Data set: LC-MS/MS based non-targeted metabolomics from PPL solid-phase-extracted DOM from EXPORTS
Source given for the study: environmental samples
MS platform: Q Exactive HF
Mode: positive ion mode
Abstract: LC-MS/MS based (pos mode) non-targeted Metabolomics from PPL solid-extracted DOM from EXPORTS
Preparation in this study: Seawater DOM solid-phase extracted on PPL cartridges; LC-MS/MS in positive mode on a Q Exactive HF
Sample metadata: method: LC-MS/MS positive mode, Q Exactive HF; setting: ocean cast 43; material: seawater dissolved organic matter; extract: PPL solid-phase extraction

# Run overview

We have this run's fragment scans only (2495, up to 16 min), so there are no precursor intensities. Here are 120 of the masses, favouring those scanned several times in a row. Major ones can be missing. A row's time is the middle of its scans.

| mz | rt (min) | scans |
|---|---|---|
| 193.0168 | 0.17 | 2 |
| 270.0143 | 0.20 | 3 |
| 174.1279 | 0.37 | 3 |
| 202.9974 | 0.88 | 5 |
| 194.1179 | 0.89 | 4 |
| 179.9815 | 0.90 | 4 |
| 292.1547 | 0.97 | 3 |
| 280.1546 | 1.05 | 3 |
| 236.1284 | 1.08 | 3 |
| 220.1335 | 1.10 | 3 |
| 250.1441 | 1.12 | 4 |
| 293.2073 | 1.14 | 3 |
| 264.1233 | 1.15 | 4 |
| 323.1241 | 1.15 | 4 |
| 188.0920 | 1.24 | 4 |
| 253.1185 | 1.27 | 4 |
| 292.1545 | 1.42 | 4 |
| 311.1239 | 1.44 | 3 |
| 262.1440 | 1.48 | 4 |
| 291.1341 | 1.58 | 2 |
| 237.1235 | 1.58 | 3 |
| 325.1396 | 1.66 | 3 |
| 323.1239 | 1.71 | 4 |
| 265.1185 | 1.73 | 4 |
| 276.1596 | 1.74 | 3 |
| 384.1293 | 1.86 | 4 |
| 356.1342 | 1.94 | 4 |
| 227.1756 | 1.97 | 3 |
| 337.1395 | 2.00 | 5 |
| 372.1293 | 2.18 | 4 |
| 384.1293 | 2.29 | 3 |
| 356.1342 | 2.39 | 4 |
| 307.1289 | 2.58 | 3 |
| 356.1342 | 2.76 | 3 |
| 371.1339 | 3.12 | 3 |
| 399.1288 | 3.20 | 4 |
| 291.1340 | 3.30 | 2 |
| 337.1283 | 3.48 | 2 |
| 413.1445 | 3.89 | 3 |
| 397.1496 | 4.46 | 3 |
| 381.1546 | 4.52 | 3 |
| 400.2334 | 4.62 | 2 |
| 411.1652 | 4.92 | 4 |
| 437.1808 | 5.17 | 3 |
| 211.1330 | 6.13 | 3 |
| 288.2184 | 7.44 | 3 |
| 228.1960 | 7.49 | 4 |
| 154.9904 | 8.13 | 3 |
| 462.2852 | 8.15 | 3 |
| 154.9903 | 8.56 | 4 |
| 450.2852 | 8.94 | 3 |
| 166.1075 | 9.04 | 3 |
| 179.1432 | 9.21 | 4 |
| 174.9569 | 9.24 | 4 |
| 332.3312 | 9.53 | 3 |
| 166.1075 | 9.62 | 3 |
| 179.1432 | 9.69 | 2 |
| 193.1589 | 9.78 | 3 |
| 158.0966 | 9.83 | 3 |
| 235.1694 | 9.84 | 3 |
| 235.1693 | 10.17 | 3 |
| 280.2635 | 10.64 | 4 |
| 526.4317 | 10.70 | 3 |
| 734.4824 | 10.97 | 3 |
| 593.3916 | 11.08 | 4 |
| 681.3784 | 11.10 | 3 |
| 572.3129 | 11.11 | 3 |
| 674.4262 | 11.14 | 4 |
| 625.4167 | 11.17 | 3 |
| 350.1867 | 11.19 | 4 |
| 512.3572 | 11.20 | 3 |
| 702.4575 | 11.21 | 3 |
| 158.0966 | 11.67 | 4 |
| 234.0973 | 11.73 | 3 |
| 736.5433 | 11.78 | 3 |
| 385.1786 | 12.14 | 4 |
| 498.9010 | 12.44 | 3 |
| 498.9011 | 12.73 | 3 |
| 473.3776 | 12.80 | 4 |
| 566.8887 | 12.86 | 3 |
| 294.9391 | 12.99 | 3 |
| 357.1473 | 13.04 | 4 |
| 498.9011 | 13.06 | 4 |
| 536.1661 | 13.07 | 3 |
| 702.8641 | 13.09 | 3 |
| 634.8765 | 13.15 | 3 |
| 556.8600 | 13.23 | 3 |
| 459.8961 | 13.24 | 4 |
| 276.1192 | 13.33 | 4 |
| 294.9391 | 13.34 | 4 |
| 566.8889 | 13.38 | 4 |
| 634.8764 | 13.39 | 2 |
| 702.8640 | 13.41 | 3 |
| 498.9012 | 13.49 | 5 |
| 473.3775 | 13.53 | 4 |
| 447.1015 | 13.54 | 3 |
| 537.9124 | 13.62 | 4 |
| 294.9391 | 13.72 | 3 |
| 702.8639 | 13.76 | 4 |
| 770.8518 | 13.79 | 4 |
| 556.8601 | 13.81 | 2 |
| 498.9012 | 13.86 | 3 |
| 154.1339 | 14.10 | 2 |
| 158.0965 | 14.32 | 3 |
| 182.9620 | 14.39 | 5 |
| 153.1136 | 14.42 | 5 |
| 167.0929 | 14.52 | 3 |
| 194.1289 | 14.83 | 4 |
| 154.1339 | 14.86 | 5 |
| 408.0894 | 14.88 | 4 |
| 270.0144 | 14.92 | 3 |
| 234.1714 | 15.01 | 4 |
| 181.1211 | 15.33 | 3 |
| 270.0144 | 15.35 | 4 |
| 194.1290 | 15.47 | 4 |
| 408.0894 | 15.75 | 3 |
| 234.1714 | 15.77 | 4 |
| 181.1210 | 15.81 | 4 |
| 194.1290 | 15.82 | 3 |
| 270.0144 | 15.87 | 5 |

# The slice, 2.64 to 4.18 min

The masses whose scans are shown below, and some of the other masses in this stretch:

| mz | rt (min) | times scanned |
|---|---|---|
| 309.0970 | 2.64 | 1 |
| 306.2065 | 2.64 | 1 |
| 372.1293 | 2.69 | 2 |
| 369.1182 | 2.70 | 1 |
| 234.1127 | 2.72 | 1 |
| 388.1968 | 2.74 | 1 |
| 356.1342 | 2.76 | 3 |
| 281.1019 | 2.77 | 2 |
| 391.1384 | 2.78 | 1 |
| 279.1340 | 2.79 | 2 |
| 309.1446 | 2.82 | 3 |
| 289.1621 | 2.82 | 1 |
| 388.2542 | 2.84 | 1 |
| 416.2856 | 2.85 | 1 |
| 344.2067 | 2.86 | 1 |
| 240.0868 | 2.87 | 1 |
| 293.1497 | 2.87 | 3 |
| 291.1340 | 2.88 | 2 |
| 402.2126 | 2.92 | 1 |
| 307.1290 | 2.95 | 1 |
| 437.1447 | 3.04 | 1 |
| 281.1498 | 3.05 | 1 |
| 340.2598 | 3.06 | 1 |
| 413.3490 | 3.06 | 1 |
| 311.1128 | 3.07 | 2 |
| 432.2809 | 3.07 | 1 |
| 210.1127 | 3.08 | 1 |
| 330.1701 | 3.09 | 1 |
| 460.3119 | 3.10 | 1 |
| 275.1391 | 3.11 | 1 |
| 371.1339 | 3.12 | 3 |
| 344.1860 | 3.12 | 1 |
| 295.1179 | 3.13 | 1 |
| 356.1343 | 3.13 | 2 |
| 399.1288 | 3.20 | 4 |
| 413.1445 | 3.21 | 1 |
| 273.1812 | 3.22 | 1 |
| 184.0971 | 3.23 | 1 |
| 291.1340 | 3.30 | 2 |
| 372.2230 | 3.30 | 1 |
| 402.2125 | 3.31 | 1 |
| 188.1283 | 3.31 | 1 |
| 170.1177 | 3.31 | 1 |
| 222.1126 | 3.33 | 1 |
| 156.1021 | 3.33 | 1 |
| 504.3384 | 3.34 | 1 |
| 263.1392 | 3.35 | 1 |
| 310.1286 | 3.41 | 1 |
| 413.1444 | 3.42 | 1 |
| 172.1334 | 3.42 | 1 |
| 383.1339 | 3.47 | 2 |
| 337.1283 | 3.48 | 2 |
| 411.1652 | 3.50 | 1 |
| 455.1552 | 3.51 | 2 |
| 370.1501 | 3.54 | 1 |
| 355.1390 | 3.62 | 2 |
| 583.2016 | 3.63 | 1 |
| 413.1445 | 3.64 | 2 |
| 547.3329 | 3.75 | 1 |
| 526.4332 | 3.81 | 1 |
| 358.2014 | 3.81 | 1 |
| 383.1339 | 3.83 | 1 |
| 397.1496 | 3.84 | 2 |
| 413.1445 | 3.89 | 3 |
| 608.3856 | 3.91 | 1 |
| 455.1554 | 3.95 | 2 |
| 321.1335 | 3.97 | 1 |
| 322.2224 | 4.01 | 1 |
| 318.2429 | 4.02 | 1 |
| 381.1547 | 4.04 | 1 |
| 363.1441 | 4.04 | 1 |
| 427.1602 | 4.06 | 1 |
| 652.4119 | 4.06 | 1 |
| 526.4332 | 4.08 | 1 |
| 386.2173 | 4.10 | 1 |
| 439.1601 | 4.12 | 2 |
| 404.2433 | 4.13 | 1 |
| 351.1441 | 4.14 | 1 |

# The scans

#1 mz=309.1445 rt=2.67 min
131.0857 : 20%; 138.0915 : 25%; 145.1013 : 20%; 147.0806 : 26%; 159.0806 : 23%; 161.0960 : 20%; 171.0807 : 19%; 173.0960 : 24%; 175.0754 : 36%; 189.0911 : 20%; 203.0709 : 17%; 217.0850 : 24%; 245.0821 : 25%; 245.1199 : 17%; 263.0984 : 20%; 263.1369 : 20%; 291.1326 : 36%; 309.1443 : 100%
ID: Best ion formula, uncertain: C15H21N2O5+.
Peak assignments:
- 309.1443 = C15H21N2O5+ (precursor)
- 245.0821 = C14H13O4+
- 203.0709 = C12H11O3+
- 189.0911 = C12H13O2+
- 175.0754 = C11H11O2+
- 173.0960 = C12H13O+
- 171.0807 = C12H11O+
- 161.0960 = C11H13O+
- 159.0806 = C11H11O+
- 147.0806 = C10H11O+
- 145.1013 = C11H13+
- 138.0915 = C8H12NO+
- 131.0857 = C10H11+

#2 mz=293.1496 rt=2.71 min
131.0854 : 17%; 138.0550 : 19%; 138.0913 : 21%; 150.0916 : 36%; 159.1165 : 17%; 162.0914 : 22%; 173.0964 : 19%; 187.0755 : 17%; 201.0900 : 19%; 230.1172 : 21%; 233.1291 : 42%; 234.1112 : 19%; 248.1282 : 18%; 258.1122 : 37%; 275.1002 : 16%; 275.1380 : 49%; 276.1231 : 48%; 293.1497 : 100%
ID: Composition C15H21N2O4+; not identified further.
Candidates for C15H20N2O4 [M+H]+, with the chance of each:
- Bripiodionen, CC(C)C1OC(=C2C(=O)C(CC(N)=O)N=C2O)C=CC1C: 0.11
- Epiderstatin, CC1CC(C)C(O)=NC1=CC(=O)CC1CC(=O)N=C(O)C1: 0.11
- other: 0.78
Peak assignments:
- 293.1497 = C15H21N2O4+ (precursor)
- 276.1231 = C15H18NO4+ loss of NH3
- 248.1282 = C14H18NO3+ loss of CH3NO
- 233.1291 = C13H17N2O2+ loss of C2H4O2
- 187.0755 = C12H11O2+
- 173.0964 = C12H13O+
- 162.0914 = C10H12NO+
- 159.1165 = C12H15+
- 150.0916 = C9H12NO+
- 138.0913 = C8H12NO+
- 138.0550 = C7H8NO2+
- 131.0854 = C10H11+

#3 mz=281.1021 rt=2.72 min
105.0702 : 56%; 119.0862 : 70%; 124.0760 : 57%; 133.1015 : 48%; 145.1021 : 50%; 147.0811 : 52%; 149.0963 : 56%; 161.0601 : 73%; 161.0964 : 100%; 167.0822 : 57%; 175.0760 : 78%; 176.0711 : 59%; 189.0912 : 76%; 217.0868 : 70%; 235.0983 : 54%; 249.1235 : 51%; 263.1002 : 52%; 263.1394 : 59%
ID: Likely formula C14H16O6 ([M+H]+, ion C14H17O6+).
Candidates for C14H16O6 [M+H]+, with the chance of each:
- CC12COC(=O)C1(O)C1CC3(CC(=O)O1)C2=CCC3O: 0.12
- CC12OC3(C)C4C(=O)OC1C1(C)OC4(C)C3C(=O)OC21: 0.05
- CC12OC3(C)C4OC(=O)C1C1(C)OC4(C)C3C(=O)OC21: 0.05
- other: 0.78
Peak assignments:
- 235.0983 = C13H15O4+ loss of CH2O2
- 217.0868 = C13H13O3+ loss of CH2O2 + H2O
- 189.0912 = C12H13O2+ loss of C2H4O4
- 175.0760 = C11H11O2+
- 161.0964 = C11H13O+
- 161.0601 = C10H9O2+
- 149.0963 = C10H13O+
- 147.0811 = C10H11O+
- 145.1021 = C11H13+
- 133.1015 = C10H13+
- 119.0862 = C9H11+
- 105.0702 = C8H9+

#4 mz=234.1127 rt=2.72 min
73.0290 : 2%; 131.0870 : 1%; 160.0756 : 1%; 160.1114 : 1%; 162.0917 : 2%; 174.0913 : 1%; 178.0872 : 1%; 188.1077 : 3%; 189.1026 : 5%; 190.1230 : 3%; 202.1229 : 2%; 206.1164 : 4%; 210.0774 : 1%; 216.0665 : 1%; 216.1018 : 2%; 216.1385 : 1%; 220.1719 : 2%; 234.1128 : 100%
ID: Composition C13H16NO3+; not identified further.

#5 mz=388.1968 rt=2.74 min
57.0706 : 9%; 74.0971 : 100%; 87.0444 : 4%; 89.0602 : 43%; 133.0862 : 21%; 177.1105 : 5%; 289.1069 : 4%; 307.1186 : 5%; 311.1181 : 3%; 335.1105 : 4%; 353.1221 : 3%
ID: Best ion formula, uncertain: C18H30NO8+. The call may need more than this one scan.
Peak assignments:
- 307.1186 = C16H19O6+
- 133.0862 = C6H13O3+
- 89.0602 = C4H9O2+
- 57.0706 = C4H9+

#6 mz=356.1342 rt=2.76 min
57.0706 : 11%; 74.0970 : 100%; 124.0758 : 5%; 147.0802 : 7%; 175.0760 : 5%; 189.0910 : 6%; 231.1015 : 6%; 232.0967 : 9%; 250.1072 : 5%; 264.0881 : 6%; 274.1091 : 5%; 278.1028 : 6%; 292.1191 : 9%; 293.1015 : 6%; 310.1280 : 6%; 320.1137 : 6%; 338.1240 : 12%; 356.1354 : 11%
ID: Composition C16H22NO8+; not identified further.
Peak assignments:
- 356.1354 = C16H22NO8+ (precursor)
- 338.1240 = C16H20NO7+ loss of H2O
- 320.1137 = C16H18NO6+ loss of 2 H2O
- 292.1191 = C15H18NO5+ loss of CH2O2 + H2O
- 278.1028 = C14H16NO5+ loss of C2H6O3
- 274.1091 = C15H16NO4+
- 264.0881 = C13H14NO5+ loss of C3H8O3
- 232.0967 = C13H14NO3+
- 231.1015 = C14H15O3+
- 189.0910 = C12H13O2+
- 175.0760 = C11H11O2+
- 147.0802 = C10H11O+
- 124.0758 = C7H10NO+
- 74.0970 = C4H12N+
- 57.0706 = C4H9+

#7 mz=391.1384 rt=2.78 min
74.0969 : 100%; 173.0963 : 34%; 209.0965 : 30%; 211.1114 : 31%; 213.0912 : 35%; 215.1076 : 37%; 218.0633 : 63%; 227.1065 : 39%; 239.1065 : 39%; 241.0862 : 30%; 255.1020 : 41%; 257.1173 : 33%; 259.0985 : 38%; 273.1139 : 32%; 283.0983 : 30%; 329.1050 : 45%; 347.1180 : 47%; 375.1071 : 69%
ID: Likely formula C20H22O8 ([M+H]+, ion C20H23O8+).
Peak assignments:
- 283.0983 = C17H15O4+
- 273.1139 = C16H17O4+
- 257.1173 = C16H17O3+
- 255.1020 = C16H15O3+
- 241.0862 = C15H13O3+
- 215.1076 = C14H15O2+
- 213.0912 = C14H13O2+
- 209.0965 = C15H13O+
- 173.0963 = C12H13O+

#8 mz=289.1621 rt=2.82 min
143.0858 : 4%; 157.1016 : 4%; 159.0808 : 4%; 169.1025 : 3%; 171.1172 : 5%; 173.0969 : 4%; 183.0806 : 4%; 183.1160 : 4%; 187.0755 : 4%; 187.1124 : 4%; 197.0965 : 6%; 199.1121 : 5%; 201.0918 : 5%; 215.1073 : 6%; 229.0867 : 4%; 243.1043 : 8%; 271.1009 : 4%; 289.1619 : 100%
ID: Composition C12H26NaO6+; not identified further. This ion alone may not settle the call.

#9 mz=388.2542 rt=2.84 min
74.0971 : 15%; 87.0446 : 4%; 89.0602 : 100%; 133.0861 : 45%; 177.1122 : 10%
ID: C16H34O9, seen as [M+NH4]+; assigned to Octaethylene glycol, OCCOCCOCCOCCOCCOCCOCCOCCO. Class: Organooxygen compounds.
Candidates for C16H34O9 [M+NH4]+, with the chance of each:
- Octaethylene glycol, OCCOCCOCCOCCOCCOCCOCCOCCO: 0.91
- other: 0.09
Peak assignments:
- 177.1122 = C8H17O4+ (piece *CCOCCOCCOCCO)
- 133.0861 = C6H13O3+ (piece *CCOCCOCCO)
- 89.0602 = C4H9O2+ (piece *CCOCCO)

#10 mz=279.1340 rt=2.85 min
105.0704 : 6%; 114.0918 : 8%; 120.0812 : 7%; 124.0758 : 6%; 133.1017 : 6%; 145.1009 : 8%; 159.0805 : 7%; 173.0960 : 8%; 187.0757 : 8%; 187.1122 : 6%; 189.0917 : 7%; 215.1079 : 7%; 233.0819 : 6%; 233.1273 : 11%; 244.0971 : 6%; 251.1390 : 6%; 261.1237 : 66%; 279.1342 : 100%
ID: Best ion formula, uncertain: C14H19N2O4+.
Peak assignments:
- 279.1342 = C14H19N2O4+ (precursor)
- 261.1237 = C14H17N2O3+ loss of H2O
- 251.1390 = C13H19N2O3+ loss of CO
- 244.0971 = C14H14NO3+ loss of H2O + NH3
- 233.0819 = C13H13O4+ loss of CH6N2
- 189.0917 = C12H13O2+ loss of C2H6N2O2
- 187.1122 = C13H15O+ loss of CH4N2O3
- 187.0757 = C12H11O2+ loss of C2H8N2O2
- 173.0960 = C12H13O+
- 159.0805 = C11H11O+
- 145.1009 = C11H13+
- 133.1017 = C10H13+
- 124.0758 = C7H10NO+
- 120.0812 = C8H10N+
- 114.0918 = C6H12NO+
- 105.0704 = C8H9+

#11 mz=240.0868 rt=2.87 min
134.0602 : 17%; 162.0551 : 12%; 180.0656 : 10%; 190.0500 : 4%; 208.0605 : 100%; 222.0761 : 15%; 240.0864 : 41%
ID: Likely formula C11H13NO5 ([M+H]+, ion C11H14NO5+).
Peak assignments:
- 240.0864 = C11H14NO5+ (precursor)
- 222.0761 = C11H12NO4+ loss of H2O
- 208.0605 = C10H10NO4+ loss of CH4O
- 180.0656 = C9H10NO3+ loss of C2H4O2
- 162.0551 = C9H8NO2+ loss of C2H6O3
- 134.0602 = C8H8NO+

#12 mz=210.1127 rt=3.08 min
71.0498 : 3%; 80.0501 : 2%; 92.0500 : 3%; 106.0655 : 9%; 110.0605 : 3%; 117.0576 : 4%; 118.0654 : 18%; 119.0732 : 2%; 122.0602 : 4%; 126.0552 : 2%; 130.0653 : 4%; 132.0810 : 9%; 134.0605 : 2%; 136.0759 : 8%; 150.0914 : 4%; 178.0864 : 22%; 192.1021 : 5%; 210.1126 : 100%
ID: Likely formula C11H15NO3 ([M+H]+, ion C11H16NO3+).
Candidates for C11H15NO3 [M+H]+, with the chance of each:
- methyl 5-(1-oxidopyridin-1-ium-3-yl)pentanoate, COC(=O)CCCCc1ccc[n+]([O-])c1: 0.30
- other: 0.70
Peak assignments:
- 210.1126 = C11H16NO3+ (precursor)
- 192.1021 = C11H14NO2+ loss of H2O
- 178.0864 = C10H12NO2+ loss of CH4O
- 150.0914 = C9H12NO+ loss of C2H4O2
- 136.0759 = C8H10NO+ loss of C3H6O2
- 134.0605 = C8H8NO+ loss of C3H8O2
- 132.0810 = C9H10N+ loss of C2H6O3
- 130.0653 = C9H8N+
- 126.0552 = C6H8NO2+ loss of C5H8O
- 122.0602 = C7H8NO+ loss of C4H8O2
- 119.0732 = C8H9N+•
- 118.0654 = C8H8N+ loss of C3H8O3
- 117.0576 = C8H7N+•
- 110.0605 = C6H8NO+
- 106.0655 = C7H8N+
- 92.0500 = C6H6N+
- 80.0501 = C5H6N+
- 71.0498 = C4H7O+

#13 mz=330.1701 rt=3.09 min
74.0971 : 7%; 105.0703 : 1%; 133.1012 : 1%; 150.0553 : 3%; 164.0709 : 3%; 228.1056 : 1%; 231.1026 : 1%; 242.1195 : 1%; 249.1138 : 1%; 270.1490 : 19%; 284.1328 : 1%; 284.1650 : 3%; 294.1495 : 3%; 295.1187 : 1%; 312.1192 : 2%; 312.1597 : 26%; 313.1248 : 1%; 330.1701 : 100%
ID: Composition C19H24NO4+; not identified further.
Peak assignments:
- 330.1701 = C19H24NO4+ (precursor)
- 312.1597 = C19H22NO3+ loss of H2O
- 294.1495 = C19H20NO2+ loss of 2 H2O
- 284.1650 = C18H22NO2+ loss of CH2O2
- 270.1490 = C17H20NO2+ loss of C2H4O2
- 249.1138 = C14H17O4+ loss of C5H7N
- 231.1026 = C14H15O3+ loss of C5H9NO
- 164.0709 = C9H10NO2+
- 150.0553 = C8H8NO2+
- 133.1012 = C10H13+
- 105.0703 = C8H9+
- 74.0971 = C4H12N+

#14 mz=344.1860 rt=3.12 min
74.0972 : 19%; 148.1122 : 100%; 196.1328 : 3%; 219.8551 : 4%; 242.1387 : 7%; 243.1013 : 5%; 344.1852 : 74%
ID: Composition C20H26NO4+; not identified further.
Peak assignments:
- 344.1852 = C20H26NO4+ (precursor)
- 242.1387 = C12H20NO4+
- 148.1122 = C10H14N+
- 74.0972 = C4H12N+

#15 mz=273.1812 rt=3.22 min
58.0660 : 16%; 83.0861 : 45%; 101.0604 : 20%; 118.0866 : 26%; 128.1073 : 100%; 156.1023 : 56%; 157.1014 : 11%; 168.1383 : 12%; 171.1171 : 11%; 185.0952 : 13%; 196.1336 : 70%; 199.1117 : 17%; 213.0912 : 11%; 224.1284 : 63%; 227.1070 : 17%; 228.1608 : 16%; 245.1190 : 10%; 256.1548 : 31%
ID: Best ion formula, uncertain: C13H25N2O4+.
Peak assignments:
- 256.1548 = C13H22NO4+ loss of NH3
- 228.1608 = C12H22NO3+ loss of CH3NO
- 224.1284 = C12H18NO3+
- 196.1336 = C11H18NO2+ loss of C2H7NO2
- 168.1383 = C10H18NO+
- 157.1014 = C12H13+
- 156.1023 = C8H14NO2+
- 128.1073 = C7H14NO+
- 118.0866 = C5H12NO2+
- 101.0604 = C5H9O2+
- 83.0861 = C6H11+
- 58.0660 = C3H8N+

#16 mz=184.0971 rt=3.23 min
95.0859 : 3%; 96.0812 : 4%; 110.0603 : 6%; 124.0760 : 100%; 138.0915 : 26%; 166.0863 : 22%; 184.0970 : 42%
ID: Likely formula C9H13NO3 ([M+H]+, ion C9H14NO3+).
Candidates for C9H13NO3 [M+H]+, with the chance of each:
- CC1(C)OC(=O)C2C(=O)NCCC21: 0.07
- O=C(O)CC12CCCN1C(=O)CC2 (in silico): 0.04
- other: 0.89
Peak assignments:
- 184.0970 = C9H14NO3+ (precursor)
- 166.0863 = C9H12NO2+ loss of H2O
- 138.0915 = C8H12NO+ loss of CH2O2
- 124.0760 = C7H10NO+ loss of C2H4O2
- 110.0603 = C6H8NO+ loss of C3H6O2

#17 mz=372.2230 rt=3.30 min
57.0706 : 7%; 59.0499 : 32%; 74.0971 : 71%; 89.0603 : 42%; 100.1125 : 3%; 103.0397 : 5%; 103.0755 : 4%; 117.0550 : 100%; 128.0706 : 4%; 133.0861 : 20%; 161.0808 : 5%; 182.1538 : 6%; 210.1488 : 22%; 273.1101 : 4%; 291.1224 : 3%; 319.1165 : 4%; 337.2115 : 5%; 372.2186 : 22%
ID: Composition C15H34NO9+; not identified further.
Peak assignments:
- 210.1488 = C12H20NO2+
- 182.1538 = C11H20NO+
- 161.0808 = C7H13O4+
- 133.0861 = C6H13O3+
- 117.0550 = C5H9O3+
- 103.0397 = C4H7O3+
- 89.0603 = C4H9O2+
- 59.0499 = C3H7O+
- 57.0706 = C4H9+

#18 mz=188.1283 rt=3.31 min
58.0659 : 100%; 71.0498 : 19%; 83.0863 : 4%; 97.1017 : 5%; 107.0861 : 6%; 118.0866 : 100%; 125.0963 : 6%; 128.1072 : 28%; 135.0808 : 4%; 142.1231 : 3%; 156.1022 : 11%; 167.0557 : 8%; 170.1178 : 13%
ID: Likely formula C9H17NO3 ([M+H]+, ion C9H18NO3+).
Peak assignments:
- 170.1178 = C9H16NO2+ loss of H2O
- 156.1022 = C8H14NO2+ loss of CH4O
- 135.0808 = C9H11O+ loss of 2 H2O + NH3
- 128.1072 = C7H14NO+ loss of C2H4O2
- 125.0963 = C8H13O+ loss of CH5NO2
- 118.0866 = C5H12NO2+ loss of C4H6O
- 107.0861 = C8H11+
- 97.1017 = C7H13+ loss of C2H5NO3
- 71.0498 = C4H7O+
- 58.0659 = C3H8N+

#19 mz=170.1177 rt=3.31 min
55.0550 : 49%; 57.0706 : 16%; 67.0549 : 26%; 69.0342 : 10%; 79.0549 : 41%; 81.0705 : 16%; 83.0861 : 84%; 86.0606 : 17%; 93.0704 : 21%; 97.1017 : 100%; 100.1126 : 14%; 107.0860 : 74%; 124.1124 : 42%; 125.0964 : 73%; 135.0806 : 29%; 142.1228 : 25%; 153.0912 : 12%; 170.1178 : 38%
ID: Elutes with scan 18, and together they fit one molecule, C9H17NO3, as [M+H]+ there and [M+H-H2O]+ here. The ion is then C9H16NO2+.
Peak assignments:
- 170.1178 = C9H16NO2+ (precursor)
- 135.0806 = C9H11O+ loss of H2O + NH3
- 125.0964 = C8H13O+ loss of CH3NO
- 124.1124 = C8H14N+ loss of CH2O2
- 107.0860 = C8H11+ loss of CH5NO2
- 100.1126 = C6H14N+ loss of C3H2O2
- 97.1017 = C7H13+ loss of C2H3NO2
- 93.0704 = C7H9+ loss of C2H7NO2
- 86.0606 = C4H8NO+ loss of C5H8O
- 83.0861 = C6H11+ loss of C3H5NO2
- 81.0705 = C6H9+ loss of C3H7NO2
- 79.0549 = C6H7+ loss of C3H9NO2
- 69.0342 = C4H5O+
- 67.0549 = C5H7+
- 55.0550 = C4H7+

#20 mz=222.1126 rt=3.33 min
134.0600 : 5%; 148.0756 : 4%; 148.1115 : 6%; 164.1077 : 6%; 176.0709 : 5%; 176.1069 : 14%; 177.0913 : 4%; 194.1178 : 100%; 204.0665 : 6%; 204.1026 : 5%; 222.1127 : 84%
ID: Composition C12H16NO3+; not identified further.
Peak assignments:
- 222.1127 = C12H16NO3+ (precursor)
- 204.1026 = C12H14NO2+ loss of H2O
- 194.1178 = C11H16NO2+ loss of CO
- 177.0913 = C11H13O2+ loss of CH3NO
- 176.1069 = C11H14NO+ loss of CH2O2
- 176.0709 = C10H10NO2+ loss of C2H6O
- 164.1077 = C10H14NO+ loss of C2H2O2
- 148.0756 = C9H10NO+ loss of C3H6O2
- 134.0600 = C8H8NO+ loss of C4H8O2

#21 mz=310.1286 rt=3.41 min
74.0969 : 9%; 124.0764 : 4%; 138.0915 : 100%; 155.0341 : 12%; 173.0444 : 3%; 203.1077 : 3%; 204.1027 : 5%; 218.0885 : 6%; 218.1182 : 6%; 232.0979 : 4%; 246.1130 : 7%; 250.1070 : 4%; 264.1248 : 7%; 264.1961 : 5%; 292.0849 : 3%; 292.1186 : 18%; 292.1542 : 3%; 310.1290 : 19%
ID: Composition C15H20NO6+; not identified further.
Peak assignments:
- 310.1290 = C15H20NO6+ (precursor)
- 292.1186 = C15H18NO5+ loss of H2O
- 264.1248 = C14H18NO4+ loss of CH2O2
- 246.1130 = C14H16NO3+ loss of CH2O2 + H2O
- 232.0979 = C13H14NO3+ loss of C2H6O3
- 218.1182 = C13H16NO2+ loss of C2H4O4
- 204.1027 = C12H14NO2+
- 155.0341 = C7H7O4+
- 138.0915 = C8H12NO+
- 74.0969 = C4H12N+

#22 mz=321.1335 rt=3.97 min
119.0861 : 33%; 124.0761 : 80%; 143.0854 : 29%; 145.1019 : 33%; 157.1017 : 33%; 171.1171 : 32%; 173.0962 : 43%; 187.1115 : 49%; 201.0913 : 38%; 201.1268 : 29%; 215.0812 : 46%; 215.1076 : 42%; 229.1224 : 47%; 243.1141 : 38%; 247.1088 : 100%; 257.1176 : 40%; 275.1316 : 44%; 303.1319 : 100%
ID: Mass differences fit CH2O2 + H2O to 257.1176, C6H8O6 to 145.1019. Fragments with one fitting formula: 171.1171 C13H15+, 157.1017 C12H13+, 145.1019 C11H13+, 124.0761 C7H10NO+, 119.0861 C9H11+. No confident formula. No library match.

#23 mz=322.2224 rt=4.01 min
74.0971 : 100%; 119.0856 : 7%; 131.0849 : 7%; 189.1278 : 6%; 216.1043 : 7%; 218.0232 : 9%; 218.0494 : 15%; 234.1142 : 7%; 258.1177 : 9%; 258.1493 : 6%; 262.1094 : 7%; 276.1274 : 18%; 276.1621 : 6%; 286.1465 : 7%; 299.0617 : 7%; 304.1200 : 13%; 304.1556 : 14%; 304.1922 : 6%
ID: Fragments with one fitting formula: 119.0856 C9H11+, 74.0971 C4H12N+. No confident formula. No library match.

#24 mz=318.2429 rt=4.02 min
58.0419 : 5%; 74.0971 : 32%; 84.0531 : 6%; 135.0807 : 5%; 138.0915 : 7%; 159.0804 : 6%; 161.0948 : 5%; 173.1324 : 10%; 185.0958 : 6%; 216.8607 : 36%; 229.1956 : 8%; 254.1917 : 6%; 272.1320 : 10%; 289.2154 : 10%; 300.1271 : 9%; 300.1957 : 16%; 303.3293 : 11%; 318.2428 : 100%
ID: Likely formula C20H31NO2 ([M+H]+, ion C20H32NO2+).

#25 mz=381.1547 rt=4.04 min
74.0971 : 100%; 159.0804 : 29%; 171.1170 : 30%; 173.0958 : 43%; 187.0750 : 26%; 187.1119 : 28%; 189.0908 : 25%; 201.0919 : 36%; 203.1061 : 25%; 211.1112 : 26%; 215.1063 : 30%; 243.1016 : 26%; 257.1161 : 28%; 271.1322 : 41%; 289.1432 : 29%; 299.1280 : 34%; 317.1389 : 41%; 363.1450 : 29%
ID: Likely formula C19H24O8 ([M+H]+, ion C19H25O8+).
Peak assignments:
- 363.1450 = C19H23O7+ loss of H2O
- 317.1389 = C18H21O5+ loss of CH2O2 + H2O
- 299.1280 = C18H19O4+
- 243.1016 = C15H15O3+
- 201.0919 = C13H13O2+
- 189.0908 = C12H13O2+
- 187.1119 = C13H15O+
- 173.0958 = C12H13O+
- 171.1170 = C13H15+
- 159.0804 = C11H11O+

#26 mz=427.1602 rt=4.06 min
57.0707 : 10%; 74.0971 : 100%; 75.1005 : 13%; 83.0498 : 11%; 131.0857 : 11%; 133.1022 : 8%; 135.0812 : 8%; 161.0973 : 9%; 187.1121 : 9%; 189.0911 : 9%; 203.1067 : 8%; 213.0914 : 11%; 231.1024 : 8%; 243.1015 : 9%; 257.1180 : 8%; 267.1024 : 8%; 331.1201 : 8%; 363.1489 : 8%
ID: Best ion formula, uncertain: C20H27O10+. Much of the strong signal is not assigned to this ion.

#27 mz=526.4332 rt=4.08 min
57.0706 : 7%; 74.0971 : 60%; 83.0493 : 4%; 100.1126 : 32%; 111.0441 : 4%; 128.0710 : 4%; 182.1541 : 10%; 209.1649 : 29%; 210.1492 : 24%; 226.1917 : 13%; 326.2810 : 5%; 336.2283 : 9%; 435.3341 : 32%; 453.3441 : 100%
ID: Fragments with one fitting formula: 100.1126 C6H14N+, 74.0971 C4H12N+. No confident formula. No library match.

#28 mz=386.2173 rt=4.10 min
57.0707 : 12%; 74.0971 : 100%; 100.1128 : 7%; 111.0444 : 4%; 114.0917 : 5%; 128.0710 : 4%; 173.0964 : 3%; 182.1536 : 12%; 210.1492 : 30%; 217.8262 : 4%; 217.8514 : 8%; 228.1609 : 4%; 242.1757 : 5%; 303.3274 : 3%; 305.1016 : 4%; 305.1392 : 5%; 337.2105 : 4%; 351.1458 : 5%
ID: Best ion formula, uncertain: C19H32NO7+. This ion alone may not settle the call.
Peak assignments:
- 305.1392 = C17H21O5+
- 242.1757 = C13H24NO3+
- 228.1609 = C12H22NO3+
- 210.1492 = C12H20NO2+
- 128.0710 = C6H10NO2+
- 114.0917 = C6H12NO+
- 100.1128 = C6H14N+
- 74.0971 = C4H12N+
- 57.0707 = C4H9+

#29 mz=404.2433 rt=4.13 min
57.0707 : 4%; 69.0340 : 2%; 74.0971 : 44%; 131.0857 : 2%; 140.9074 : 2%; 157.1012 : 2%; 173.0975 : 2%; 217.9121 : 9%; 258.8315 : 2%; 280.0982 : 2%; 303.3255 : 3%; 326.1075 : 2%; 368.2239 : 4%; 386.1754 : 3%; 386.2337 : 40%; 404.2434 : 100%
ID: Mass differences fit H2O to 386.2337. Ranked ion formulas (unconfirmed): C23H34NO5+, score 0.96. The first would be C23H33NO5 as [M+H]+. Under C23H34NO5+: assigned ions: 386.2337 C23H32NO4+, 368.2239 C23H30NO3+, 173.0975 C12H13O+, 157.1012 C12H13+, 131.0857 C10H11+, 74.0971 C4H12N+, 57.0707 C4H9+. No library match.

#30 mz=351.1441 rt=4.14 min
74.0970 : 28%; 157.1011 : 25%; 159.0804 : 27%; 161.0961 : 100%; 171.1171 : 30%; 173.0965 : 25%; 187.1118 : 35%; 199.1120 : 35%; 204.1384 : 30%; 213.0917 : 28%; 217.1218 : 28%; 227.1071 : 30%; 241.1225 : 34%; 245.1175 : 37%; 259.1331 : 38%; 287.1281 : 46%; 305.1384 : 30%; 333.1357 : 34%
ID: Mass differences fit H2O to 333.1357, CH2O2 + H2O to 287.1281. Fragments with one fitting formula: 171.1171 C13H15+, 74.0970 C4H12N+. No confident formula. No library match.

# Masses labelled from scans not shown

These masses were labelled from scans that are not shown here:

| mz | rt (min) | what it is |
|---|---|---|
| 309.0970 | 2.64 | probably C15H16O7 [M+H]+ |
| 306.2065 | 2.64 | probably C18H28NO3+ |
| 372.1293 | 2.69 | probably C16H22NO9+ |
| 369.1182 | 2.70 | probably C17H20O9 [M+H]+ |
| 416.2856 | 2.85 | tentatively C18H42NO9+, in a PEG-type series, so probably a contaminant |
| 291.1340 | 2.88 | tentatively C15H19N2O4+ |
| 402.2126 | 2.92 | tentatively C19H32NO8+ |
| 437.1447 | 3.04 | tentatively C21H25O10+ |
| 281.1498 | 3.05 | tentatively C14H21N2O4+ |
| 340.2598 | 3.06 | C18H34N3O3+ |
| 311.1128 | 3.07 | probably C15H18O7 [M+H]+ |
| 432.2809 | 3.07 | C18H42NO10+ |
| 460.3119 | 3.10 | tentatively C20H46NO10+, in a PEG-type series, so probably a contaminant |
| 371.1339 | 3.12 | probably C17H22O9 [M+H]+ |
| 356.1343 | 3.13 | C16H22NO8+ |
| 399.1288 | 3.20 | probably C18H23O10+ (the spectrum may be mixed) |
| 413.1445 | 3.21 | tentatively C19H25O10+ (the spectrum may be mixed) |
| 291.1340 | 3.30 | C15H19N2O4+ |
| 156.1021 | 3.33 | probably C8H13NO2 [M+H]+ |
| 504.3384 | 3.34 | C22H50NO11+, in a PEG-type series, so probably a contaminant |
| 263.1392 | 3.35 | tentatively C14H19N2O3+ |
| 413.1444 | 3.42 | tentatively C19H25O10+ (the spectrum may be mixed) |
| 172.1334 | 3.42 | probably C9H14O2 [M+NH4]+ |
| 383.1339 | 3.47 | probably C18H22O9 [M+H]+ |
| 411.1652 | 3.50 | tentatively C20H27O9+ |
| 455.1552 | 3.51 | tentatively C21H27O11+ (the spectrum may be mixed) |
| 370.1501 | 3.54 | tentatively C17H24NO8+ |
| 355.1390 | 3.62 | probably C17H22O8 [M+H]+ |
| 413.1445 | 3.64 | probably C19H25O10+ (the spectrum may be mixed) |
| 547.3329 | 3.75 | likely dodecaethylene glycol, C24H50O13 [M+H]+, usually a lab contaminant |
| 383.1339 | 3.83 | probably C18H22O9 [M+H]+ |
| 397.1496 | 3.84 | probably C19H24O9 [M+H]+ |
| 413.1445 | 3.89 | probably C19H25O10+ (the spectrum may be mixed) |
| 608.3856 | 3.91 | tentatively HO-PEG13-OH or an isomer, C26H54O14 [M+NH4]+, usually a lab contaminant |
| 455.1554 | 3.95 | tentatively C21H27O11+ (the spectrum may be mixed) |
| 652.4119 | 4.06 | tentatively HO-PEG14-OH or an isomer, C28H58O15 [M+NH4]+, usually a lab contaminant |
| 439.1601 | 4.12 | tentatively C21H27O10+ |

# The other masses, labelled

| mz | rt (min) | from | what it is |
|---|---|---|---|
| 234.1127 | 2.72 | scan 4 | probably C13H16NO3+ |
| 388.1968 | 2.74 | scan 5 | tentatively C18H30NO8+ |
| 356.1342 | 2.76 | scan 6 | C16H22NO8+ |
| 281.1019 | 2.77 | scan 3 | probably C14H16O6 [M+H]+ |
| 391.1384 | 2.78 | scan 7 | probably C20H22O8 [M+H]+ |
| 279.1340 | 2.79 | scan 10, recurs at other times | tentatively C14H19N2O4+ (perhaps background, or a peak's tail) |
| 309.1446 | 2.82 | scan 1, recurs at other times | tentatively C15H21N2O5+ (perhaps background, or a peak's tail) |
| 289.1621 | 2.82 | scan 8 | probably C12H26NaO6+ |
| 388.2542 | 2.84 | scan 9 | Octaethylene glycol, C16H34O9 [M+NH4]+, usually a lab contaminant |
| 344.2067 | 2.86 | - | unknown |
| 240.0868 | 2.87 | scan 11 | probably C11H13NO5 [M+H]+ |
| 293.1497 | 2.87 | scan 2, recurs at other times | C15H21N2O4+ (perhaps background, or a peak's tail) |
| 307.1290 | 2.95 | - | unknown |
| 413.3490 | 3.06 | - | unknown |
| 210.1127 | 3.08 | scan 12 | probably C11H15NO3 [M+H]+ |
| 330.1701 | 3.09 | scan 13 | C19H24NO4+ |
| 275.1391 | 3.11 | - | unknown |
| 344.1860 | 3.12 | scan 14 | C20H26NO4+ |
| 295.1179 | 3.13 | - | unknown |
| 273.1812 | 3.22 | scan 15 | tentatively C13H25N2O4+ |
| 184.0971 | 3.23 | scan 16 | probably C9H13NO3 [M+H]+ |
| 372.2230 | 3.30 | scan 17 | C15H34NO9+ |
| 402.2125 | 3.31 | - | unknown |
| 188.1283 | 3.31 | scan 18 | probably C9H17NO3 [M+H]+ |
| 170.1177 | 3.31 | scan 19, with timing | probably [M+H-H2O]+ of the molecule that gives 188.1283 (C9H17NO3) |
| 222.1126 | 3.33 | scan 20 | C12H16NO3+ |
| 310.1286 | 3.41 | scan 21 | C15H20NO6+ |
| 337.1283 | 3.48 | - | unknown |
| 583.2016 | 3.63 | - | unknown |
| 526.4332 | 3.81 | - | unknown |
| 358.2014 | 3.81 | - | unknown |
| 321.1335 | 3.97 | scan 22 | unknown |
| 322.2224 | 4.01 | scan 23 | unknown |
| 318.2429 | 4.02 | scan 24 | probably C20H31NO2 [M+H]+ |
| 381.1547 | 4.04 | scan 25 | probably C19H24O8 [M+H]+ |
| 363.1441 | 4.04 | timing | probably [M+H-H2O]+ of the molecule that gives 381.1547 (C19H24O8) |
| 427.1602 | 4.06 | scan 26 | tentatively C20H27O10+ (the spectrum may be mixed) |
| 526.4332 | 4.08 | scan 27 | unknown |
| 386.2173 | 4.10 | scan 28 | tentatively C19H32NO7+ |
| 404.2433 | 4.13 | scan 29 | unknown |
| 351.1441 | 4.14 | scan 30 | unknown |

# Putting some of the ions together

- At 3.31 min, 2 masses probably come from one molecule, C9H17NO3: 188.1283 [M+H]+ and 170.1177 [M+H-H2O]+.
- At 4.04 min, 2 masses probably come from one molecule, C19H24O8: 381.1547 [M+H]+ and 363.1441 [M+H-H2O]+.